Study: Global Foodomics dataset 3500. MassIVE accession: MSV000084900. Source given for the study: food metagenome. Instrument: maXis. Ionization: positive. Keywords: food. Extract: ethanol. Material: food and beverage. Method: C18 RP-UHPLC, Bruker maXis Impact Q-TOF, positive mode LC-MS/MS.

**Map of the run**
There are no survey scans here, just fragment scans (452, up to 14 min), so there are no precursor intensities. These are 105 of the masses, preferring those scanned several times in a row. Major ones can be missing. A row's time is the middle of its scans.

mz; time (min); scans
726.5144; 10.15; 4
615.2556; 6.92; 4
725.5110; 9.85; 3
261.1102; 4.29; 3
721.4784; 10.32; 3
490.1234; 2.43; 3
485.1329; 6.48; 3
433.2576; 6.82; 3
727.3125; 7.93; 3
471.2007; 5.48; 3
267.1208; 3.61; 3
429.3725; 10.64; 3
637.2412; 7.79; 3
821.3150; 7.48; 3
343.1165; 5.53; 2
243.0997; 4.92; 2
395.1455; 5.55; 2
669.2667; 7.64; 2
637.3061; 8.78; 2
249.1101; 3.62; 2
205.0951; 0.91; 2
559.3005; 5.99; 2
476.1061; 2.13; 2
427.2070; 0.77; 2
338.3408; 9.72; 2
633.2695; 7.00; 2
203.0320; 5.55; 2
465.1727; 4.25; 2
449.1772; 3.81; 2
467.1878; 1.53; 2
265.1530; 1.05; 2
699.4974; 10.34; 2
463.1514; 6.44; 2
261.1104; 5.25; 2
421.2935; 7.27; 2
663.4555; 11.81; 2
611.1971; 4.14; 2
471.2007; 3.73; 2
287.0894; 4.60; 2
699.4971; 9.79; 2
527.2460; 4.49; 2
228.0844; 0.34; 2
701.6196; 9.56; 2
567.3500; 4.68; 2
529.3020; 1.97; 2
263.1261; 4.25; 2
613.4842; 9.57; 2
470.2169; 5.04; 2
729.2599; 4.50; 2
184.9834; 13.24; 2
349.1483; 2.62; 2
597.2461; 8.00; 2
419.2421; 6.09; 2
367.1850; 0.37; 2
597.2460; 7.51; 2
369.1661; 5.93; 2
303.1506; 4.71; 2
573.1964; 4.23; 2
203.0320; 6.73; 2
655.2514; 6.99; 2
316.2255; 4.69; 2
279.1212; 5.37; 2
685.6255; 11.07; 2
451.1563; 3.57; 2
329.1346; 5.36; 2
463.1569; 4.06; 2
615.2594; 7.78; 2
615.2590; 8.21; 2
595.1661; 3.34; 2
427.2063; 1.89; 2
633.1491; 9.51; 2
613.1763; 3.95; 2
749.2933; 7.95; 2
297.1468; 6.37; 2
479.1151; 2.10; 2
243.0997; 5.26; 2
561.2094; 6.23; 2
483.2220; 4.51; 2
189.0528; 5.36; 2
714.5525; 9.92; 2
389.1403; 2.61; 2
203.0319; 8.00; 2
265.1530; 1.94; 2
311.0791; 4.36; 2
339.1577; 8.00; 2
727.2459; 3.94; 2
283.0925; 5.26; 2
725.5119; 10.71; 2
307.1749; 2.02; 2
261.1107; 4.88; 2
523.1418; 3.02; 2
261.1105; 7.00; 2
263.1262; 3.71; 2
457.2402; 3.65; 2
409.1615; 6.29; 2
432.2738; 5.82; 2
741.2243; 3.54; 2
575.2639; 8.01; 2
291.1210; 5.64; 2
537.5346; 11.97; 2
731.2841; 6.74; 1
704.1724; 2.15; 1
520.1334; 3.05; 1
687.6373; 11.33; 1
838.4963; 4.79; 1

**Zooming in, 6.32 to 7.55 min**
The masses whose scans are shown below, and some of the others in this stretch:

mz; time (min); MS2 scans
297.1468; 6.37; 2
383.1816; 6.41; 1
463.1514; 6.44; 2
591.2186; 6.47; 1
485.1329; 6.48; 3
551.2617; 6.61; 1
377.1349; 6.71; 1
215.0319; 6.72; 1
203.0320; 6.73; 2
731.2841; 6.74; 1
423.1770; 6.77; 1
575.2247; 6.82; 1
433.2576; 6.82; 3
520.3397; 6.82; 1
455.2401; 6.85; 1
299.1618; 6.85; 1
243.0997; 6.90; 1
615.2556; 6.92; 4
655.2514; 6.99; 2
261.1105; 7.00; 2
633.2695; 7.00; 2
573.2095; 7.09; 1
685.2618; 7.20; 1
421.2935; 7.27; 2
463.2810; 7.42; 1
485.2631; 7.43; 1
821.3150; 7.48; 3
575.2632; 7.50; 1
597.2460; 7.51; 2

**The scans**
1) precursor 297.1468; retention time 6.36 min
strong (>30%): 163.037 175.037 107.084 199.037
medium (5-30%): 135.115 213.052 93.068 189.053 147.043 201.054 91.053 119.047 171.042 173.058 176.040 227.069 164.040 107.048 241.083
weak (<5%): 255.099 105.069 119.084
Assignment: The ion is C19H21O3+. Confidence 1.00. Likely class: Prenol lipids.
Peak formulas, by exact mass:
- m/z 91.053 C7H7+
- m/z 93.068 C7H9+
- m/z 105.069 C8H9+
- m/z 107.048 C7H7O+
- m/z 107.084 C8H11+
- m/z 119.047 C8H7O+
- m/z 119.084 C9H11+
- m/z 135.115 C10H15+
- m/z 147.043 C9H7O2+
- m/z 163.037 C9H7O3+
- m/z 171.042 C11H7O2+
- m/z 173.058 C11H9O2+
- m/z 175.037 C10H7O3+
- m/z 189.053 C11H9O3+
- m/z 199.037 C12H7O3+ (C7H14 lost)
- m/z 201.054 C12H9O3+ (C7H12 lost)
- m/z 213.052 C13H9O3+ (C6H12 lost)
- m/z 227.069 C14H11O3+ (C5H10 lost)
- m/z 241.083 C15H13O3+ (C4H8 lost)
- m/z 255.099 C16H15O3+ (C3H6 lost)

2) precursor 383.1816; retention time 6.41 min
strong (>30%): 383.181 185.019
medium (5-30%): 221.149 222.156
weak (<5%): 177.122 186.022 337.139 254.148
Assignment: C21H28NaO5+; most likely C21H28O5 as [M+Na]+. No structure assigned. Confidence 0.99. Likely class: Coumarins and derivatives.
Peak formulas, by exact mass:
- m/z 177.122 C10H18NaO+
- m/z 185.019 C9H6NaO3+
- m/z 337.139 C19H22NaO4+ (C2H6O lost)
- m/z 383.181 C21H28NaO5+ precursor
Ranked candidates for C21H28O5 [M+Na]+:
- 7'-O-Ethylmarmi, CCOC(C)(C)C(O)CCC(C)=CCOc1ccc2ccc(=O)oc2c1, p=0.45
- CCOC(CCC(C)=CCOc1ccc2ccc(=O)oc2c1)C(C)(C)O (in silico), p=0.03
- something else, p=0.52

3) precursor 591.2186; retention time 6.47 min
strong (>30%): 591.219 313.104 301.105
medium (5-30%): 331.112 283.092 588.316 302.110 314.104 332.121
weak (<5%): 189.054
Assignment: C31H36NaO10+; most likely C31H36O10 as [M+Na]+. No structure assigned. Confidence 0.86.
Peak formulas, by exact mass:
- m/z 189.054 C11H9O3+
- m/z 591.219 C31H36NaO10+ precursor

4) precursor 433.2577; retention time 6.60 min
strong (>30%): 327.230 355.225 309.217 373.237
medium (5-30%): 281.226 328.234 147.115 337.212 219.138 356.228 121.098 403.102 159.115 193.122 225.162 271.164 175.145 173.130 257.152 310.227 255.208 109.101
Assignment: Best ion formula, uncertain: C23H38NaO6+. A better scan would help confirm this. Confidence 0.64.
Peak formulas, by exact mass:
- m/z 109.101 C8H13+
- m/z 147.115 C11H15+
- m/z 159.115 C12H15+
- m/z 219.138 C14H19O2+
- m/z 225.162 C17H21+
- m/z 271.164 C16H24NaO2+
- m/z 281.226 C21H29+
- m/z 327.230 C22H31O2+
- m/z 355.225 C23H31O3+
- m/z 373.237 C23H33O4+

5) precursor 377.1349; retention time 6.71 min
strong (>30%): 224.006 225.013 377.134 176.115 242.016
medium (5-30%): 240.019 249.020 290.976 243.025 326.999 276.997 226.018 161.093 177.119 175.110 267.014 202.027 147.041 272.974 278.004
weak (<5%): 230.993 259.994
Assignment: C21H22NaO5+; most likely C21H22O5 as [M+Na]+. No structure assigned. Confidence 0.94. Likely class: Coumarins and derivatives.
Peak formulas, by exact mass:
- m/z 175.110 C12H15O+
- m/z 377.134 C21H22NaO5+ precursor
Ranked candidates for C21H22O5 [M+Na]+:
- Epoxybergamottin, CC(=CCOc1c2ccoc2cc2oc(=O)ccc12)CCC1OC1(C)C, p=0.08
- Notopterol, CC(C)=CC(O)CC(C)=CCOc1c2ccoc2cc2oc(=O)ccc12, p=0.05
- Aurantiumal, CC(=CCOc1c2ccoc2cc2oc(=O)ccc12)CCC(C)(C)C=O, p=0.05
- Lansiumarin C, C=C(C)C(O)CCC(C)=CCOc1c2occc2cc2ccc(=O)oc12, p=0.05
- CC(=CCOc1c2occc2cc2ccc(=O)oc12)CCCC1(C)CO1, p=0.03
- something else, p=0.74

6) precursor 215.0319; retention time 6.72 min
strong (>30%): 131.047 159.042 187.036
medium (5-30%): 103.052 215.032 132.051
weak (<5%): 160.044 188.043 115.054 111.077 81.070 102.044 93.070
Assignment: C12H7O4+; most likely C12H6O4 as [M+H]+. No structure assigned. Confidence 0.94.
Peak formulas, by exact mass:
- m/z 131.047 C9H7O+ (C3O3 lost)
- m/z 159.042 C10H7O2+ (C2O2 lost)
- m/z 187.036 C11H7O3+ (CO lost)
- m/z 215.032 C12H7O4+ precursor
Ranked candidates for C12H6O4 [M+H]+:
- pyrano[3,2-h]chromene-2,9-dione, O=c1ccc2ccc3ccc(=O)oc3c2o1, p=0.34
- 7-oxofuro[3,2-g]chromene-2-carbaldehyde, O=Cc1cc2cc3ccc(=O)oc3cc2o1, p=0.09
- 4,7-dihydroxyacenaphthylene-1,2-dione, O=C1C(=O)c2cc(O)cc3cc(O)cc1c23, p=0.08
- 3-(5-oxofuran-2-ylidene)-1-benzofuran-2-one, O=C1C=CC(=C2C(=O)Oc3ccccc32)O1, p=0.07
- 3,7-dimethylidenefuro[2,3-f][1]benzofuran-2,6-dione, C=C1C(=O)Oc2cc3c(cc21)OC(=O)C3=C, p=0.04
- something else, p=0.38

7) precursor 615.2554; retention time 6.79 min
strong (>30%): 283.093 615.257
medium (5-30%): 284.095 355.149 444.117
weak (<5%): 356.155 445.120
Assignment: C34H40NaO9+; most likely C34H40O9 as [M+Na]+. No structure assigned. A better scan would help confirm this. Confidence 0.72.

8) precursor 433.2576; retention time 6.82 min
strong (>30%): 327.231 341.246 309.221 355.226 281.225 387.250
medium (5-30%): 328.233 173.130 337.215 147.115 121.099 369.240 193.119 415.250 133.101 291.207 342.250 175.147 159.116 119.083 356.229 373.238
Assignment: C25H37O6+; most likely C25H36O6 as [M+H]+. No structure assigned. Confidence 0.77.
Peak formulas, by exact mass:
- m/z 119.083 C9H11+
- m/z 121.099 C9H13+
- m/z 133.101 C10H13+
- m/z 147.115 C11H15+
- m/z 159.116 C12H15+
- m/z 173.130 C13H17+
- m/z 175.147 C13H19+
- m/z 193.119 C12H17O2+
- m/z 281.225 C21H29+
- m/z 291.207 C22H27+
- m/z 327.231 C22H31O2+
- m/z 337.215 C23H29O2+
- m/z 341.246 C23H33O2+ (C2H4O4 lost)
- m/z 355.226 C23H31O3+ (C2H6O3 lost)
- m/z 369.240 C24H33O3+ (CH2O2 + H2O lost)
- m/z 387.250 C24H35O4+ (CH2O2 lost)

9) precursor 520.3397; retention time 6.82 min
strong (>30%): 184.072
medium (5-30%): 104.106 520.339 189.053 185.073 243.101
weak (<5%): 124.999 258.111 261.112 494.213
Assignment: LPC 18:2, C26H50NO7P, [M+H]+; lysophosphatidylcholine by its class-specific fragments. Double-bond position and branching are not determined.
Peak formulas, by exact mass:
- m/z 104.106 C5H14NO+
- m/z 124.999 C2H6O4P+
- m/z 189.053 C11H9O3+
- m/z 258.111 C15H16NO3+
- m/z 520.339 C26H51NO7P+ precursor

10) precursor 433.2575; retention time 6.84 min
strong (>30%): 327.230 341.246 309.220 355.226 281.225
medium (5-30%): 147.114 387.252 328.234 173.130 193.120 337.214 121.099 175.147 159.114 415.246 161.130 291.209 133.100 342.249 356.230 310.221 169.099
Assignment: C25H37O6+; most likely C25H36O6 as [M+H]+. No structure assigned. Confidence 0.77.
Peak formulas, by exact mass:
- m/z 121.099 C9H13+
- m/z 133.100 C10H13+
- m/z 147.114 C11H15+
- m/z 159.114 C12H15+
- m/z 161.130 C12H17+
- m/z 169.099 C13H13+
- m/z 173.130 C13H17+
- m/z 175.147 C13H19+
- m/z 193.120 C12H17O2+
- m/z 281.225 C21H29+
- m/z 291.209 C22H27+
- m/z 327.230 C22H31O2+
- m/z 337.214 C23H29O2+
- m/z 341.246 C23H33O2+ (C2H4O4 lost)
- m/z 355.226 C23H31O3+ (C2H6O3 lost)
- m/z 387.252 C24H35O4+ (CH2O2 lost)
- m/z 415.246 C25H35O5+ (H2O lost)

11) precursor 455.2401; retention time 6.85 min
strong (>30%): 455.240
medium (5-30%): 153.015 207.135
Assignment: Comes out with scan 8, and together they fit one molecule, C25H36O6, as [M+H]+ there and [M+Na]+ here. So this ion is probably C25H36NaO6+.

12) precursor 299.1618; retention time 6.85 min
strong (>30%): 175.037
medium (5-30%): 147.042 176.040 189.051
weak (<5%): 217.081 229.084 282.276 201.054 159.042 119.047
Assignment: Level 2: 8-geranylumbelliferone | C19H22O3 | [M+H]+ | CC(C)=CCCC(C)=CCc1c(O)ccc2ccc(=O)oc12. (Lipids and lipid-like molecules / Prenol lipids).
Peak formulas, by exact mass:
- m/z 119.047 C8H7O+
- m/z 147.042 C9H7O2+
- m/z 159.042 C10H7O2+
- m/z 175.037 C10H7O3+ (piece *Cc1c(O)ccc2ccc(=O)oc12)
- m/z 189.051 C11H9O3+
- m/z 201.054 C12H9O3+ (C7H14 lost)
- m/z 217.081 C13H13O3+ (piece *C(C)=CCc1c(O)ccc2ccc(=O)oc12)
- m/z 229.084 C14H13O3+ (piece *CC(C)=CCc1c(O)ccc2ccc(=O)oc12)

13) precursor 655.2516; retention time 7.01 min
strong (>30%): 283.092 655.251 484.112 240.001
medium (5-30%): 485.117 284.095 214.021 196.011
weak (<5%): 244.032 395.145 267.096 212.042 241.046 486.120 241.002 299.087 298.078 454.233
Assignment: C36H40NaO10+; most likely C36H40O10 as [M+Na]+. No structure assigned. Confidence 0.80.
Ranked candidates for C36H40O10 [M+Na]+:
- COc1ccc2ccc(=O)oc2c1CC1OC2(C=Cc3c(cc4occc4c3OCC=C(C)CCC(O)C(C)(C)O)O2)OC1(C)C (in silico), p=0.15
- something else, p=0.85

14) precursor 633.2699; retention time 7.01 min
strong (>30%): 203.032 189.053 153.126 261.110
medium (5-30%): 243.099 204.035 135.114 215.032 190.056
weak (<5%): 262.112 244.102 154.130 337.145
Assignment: Comes out with scan 13, and together they fit one molecule, C36H40O10, as [M+Na]+ there and [M+H]+ here. So this ion is probably C36H41O10+.
Peak formulas, by exact mass:
- m/z 135.114 C10H15+
- m/z 153.126 C10H17O+
- m/z 189.053 C11H9O3+
- m/z 203.032 C11H7O4+
- m/z 215.032 C12H7O4+
- m/z 243.099 C15H15O3+
- m/z 261.110 C15H17O4+
Ranked candidates for C36H40O10 [M+H]+:
- COc1ccc2ccc(=O)oc2c1CC(O)C(C)(C)OC(CCC(C)=CCOc1c2ccoc2cc2oc(=O)ccc12)C(C)(C)O (in silico), p=0.13
- something else, p=0.87

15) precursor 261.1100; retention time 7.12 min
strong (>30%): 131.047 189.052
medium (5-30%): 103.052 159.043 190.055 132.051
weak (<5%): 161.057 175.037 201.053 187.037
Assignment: The ion is C15H17O4+. Confidence 1.00. Likely class: Coumarins and derivatives.
Peak formulas, by exact mass:
- m/z 103.052 C8H7+
- m/z 131.047 C9H7O+
- m/z 159.043 C10H7O2+
- m/z 189.052 C11H9O3+ (C4H8O lost)

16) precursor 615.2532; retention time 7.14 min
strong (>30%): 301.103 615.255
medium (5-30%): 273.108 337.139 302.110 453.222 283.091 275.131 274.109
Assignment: Appears at about the same time as scan 13, and the two masses fit one molecule, C36H40O10, as [M+Na]+ there and [M+H-H2O]+ here. Without that clue: C34H40NaO9+; most likely C34H40O9 as [M+Na]+. No structure assigned. A better scan would help confirm this. Confidence 0.90.

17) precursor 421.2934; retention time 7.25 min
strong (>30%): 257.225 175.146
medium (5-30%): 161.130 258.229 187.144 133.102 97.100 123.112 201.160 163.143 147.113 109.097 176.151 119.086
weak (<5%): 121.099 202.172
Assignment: C25H41O5+; most likely C25H40O5 as [M+H]+. No structure assigned. Confidence 0.86. Likely class: Prenol lipids.
Peak formulas, by exact mass:
- m/z 97.100 C7H13+
- m/z 121.099 C9H13+
- m/z 161.130 C12H17+
- m/z 175.146 C13H19+
- m/z 187.144 C14H19+
- m/z 201.160 C15H21+
- m/z 257.225 C19H29+
Ranked candidates for C25H40O5 [M+H]+:
- CC(C)C1=CC2=CCC3C(C)(C(=O)OCC(CO)(CO)CO)CCCC3(C)C2CC1, p=0.35
- C=CC1(C)CCC2C(=CCC3C(C)(C(=O)OCC(CO)(CO)CO)CCCC23C)C1, p=0.19
- something else, p=0.46

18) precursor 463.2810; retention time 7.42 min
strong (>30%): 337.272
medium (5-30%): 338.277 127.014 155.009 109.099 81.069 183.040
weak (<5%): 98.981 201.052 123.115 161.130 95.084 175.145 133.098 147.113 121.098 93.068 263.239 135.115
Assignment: [M+H]+ of C23H43O7P; a weak lead is CCCCCC=CCC=CCCCCCCCC(=O)OCC(O)COP(=O)(O)OCC or something close to it. Confidence 0.53. Likely class: Glycerophospholipids.
Peak formulas, by exact mass:
- m/z 81.069 C6H9+
- m/z 98.981 H4O4P+
- m/z 109.099 C8H13+
- m/z 123.115 C9H15+
- m/z 127.014 C2H8O4P+
- m/z 155.009 C3H8O5P+
- m/z 337.272 C21H37O3+
Ranked candidates for C23H43O7P [M+H]+:
- CCCCCC=CCC=CCCCCCCCC(=O)OCC(O)COP(=O)(O)OCC, p=0.41
- CCCCCC=CCC=CCCCCCCCC(=O)OC(CO)COP(=O)(O)OCC (in silico), p=0.05
- something else, p=0.54

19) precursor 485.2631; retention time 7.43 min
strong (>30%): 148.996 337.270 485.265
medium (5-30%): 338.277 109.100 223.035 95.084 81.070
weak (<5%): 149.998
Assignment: Comes out with scan 18, and together they fit one molecule, C23H43O7P, as [M+H]+ there and [M+Na]+ here. [M+Na]+ of C23H43O7P; a weak lead is CCCCCC=CCC=CCCCCCCCC(=O)OCC(O)COP(=O)(O)OCC or something close to it. Confidence 0.52. Likely class: Glycerophospholipids.
Peak formulas, by exact mass:
- m/z 81.070 C6H9+
- m/z 109.100 C8H13+
- m/z 148.996 C2H7NaO4P+
Ranked candidates for C23H43O7P [M+Na]+:
- CCCCCC=CCC=CCCCCCCCC(=O)OCC(O)COP(=O)(O)OCC, p=0.35
- CCCCCC=CCC=CCCCCCCCC(=O)OCC(O)COP(=O)(OC)OC (in silico), p=0.07
- something else, p=0.58

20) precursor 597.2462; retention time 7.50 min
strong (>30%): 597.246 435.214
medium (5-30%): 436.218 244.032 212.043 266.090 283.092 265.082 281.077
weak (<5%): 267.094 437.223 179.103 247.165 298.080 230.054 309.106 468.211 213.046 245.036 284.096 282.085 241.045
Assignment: C34H38NaO8+; most likely C34H38O8 as [M+Na]+. No structure assigned. Confidence 0.98. Likely class: Coumarins and derivatives.

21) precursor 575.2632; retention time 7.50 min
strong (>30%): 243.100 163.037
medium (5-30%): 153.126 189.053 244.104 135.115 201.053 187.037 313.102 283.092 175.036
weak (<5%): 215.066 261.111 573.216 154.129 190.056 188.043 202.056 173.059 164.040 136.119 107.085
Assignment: Elutes with scan 20, and together they fit one molecule, C34H38O8, as [M+Na]+ there and [M+H]+ here. So this ion is probably C34H39O8+.
Peak formulas, by exact mass:
- m/z 135.115 C10H15+
- m/z 153.126 C10H17O+
- m/z 163.037 C9H7O3+
- m/z 175.036 C10H7O3+
- m/z 187.037 C11H7O3+
- m/z 189.053 C11H9O3+
- m/z 201.053 C12H9O3+
- m/z 215.066 C13H11O3+
- m/z 243.100 C15H15O3+
- m/z 261.111 C15H17O4+
- m/z 283.092 C17H15O4+
- m/z 313.102 C18H17O5+

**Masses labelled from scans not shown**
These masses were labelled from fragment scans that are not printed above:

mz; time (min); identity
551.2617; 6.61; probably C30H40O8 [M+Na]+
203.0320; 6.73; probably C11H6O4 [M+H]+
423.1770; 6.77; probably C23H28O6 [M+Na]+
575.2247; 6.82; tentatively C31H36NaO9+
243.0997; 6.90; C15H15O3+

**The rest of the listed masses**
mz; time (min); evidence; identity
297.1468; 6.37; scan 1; C19H21O3+
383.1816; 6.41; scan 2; probably C21H28O5 [M+Na]+
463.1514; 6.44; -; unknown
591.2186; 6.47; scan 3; probably C31H36O10 [M+Na]+
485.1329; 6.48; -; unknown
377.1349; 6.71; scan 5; probably C21H22O5 [M+Na]+
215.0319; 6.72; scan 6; probably C12H6O4 [M+H]+
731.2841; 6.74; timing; probably [2M+Na]+ of the molecule that gives 377.1349 (C21H22O5)
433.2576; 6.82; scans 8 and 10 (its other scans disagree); probably C25H36O6 [M+H]+
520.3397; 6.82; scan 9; LPC 18:2, C26H50NO7P [M+H]+
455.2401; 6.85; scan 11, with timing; probably [M+Na]+ of the molecule that gives 433.2576 (C25H36O6)
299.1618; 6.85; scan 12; putatively 8-geranylumbelliferone, C19H22O3 [M+H]+
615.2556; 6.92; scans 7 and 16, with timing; probably C34H40O9 [M+Na]+, though it may just be [M+H-H2O]+ of the molecule that gives 655.2514 (C36H40O10)
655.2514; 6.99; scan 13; probably C36H40O10 [M+Na]+
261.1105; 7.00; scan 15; C15H17O4+
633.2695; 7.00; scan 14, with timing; probably [M+H]+ of the molecule that gives 655.2514 (C36H40O10)
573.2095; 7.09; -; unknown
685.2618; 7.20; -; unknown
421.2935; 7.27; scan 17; probably C25H40O5 [M+H]+
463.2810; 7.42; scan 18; tentatively CCCCCC=CCC=CCCCCCCCC(=O)OCC(O)COP(=O)(O)OCC or an isomer, C23H43O7P [M+H]+
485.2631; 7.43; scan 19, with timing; probably [M+Na]+ of the molecule that gives 463.2810 (tentatively CCCCCC=CCC=CCCCCCCCC(=O)OCC(O)COP(=O)(O)OCC or an isomer)
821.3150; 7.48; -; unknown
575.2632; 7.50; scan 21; probably C34H38O8 [M+H]+
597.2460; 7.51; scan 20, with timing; probably [M+Na]+ of the molecule that gives 575.2632 (C34H38O8)

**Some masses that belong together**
- At 6.71 min, 2 masses probably come from one molecule, C21H22O5: 377.1349 [M+Na]+ and 731.2841 [2M+Na]+.
- At 6.82 min, 2 masses probably come from one molecule, C25H36O6: 433.2576 [M+H]+ and 455.2401 [M+Na]+.
- At 6.99 min, 2 masses probably come from one molecule, C36H40O10: 655.2514 [M+Na]+ and 633.2695 [M+H]+.
- At 7.42 min, 2 masses probably come from one molecule, tentatively CCCCCC=CCC=CCCCCCCCC(=O)OCC(O)COP(=O)(O)OCC or an isomer (C23H43O7P): 463.2810 [M+H]+ and 485.2631 [M+Na]+.
- At 7.50 min, 2 masses probably come from one molecule, C34H38O8: 575.2632 [M+H]+ and 597.2460 [M+Na]+.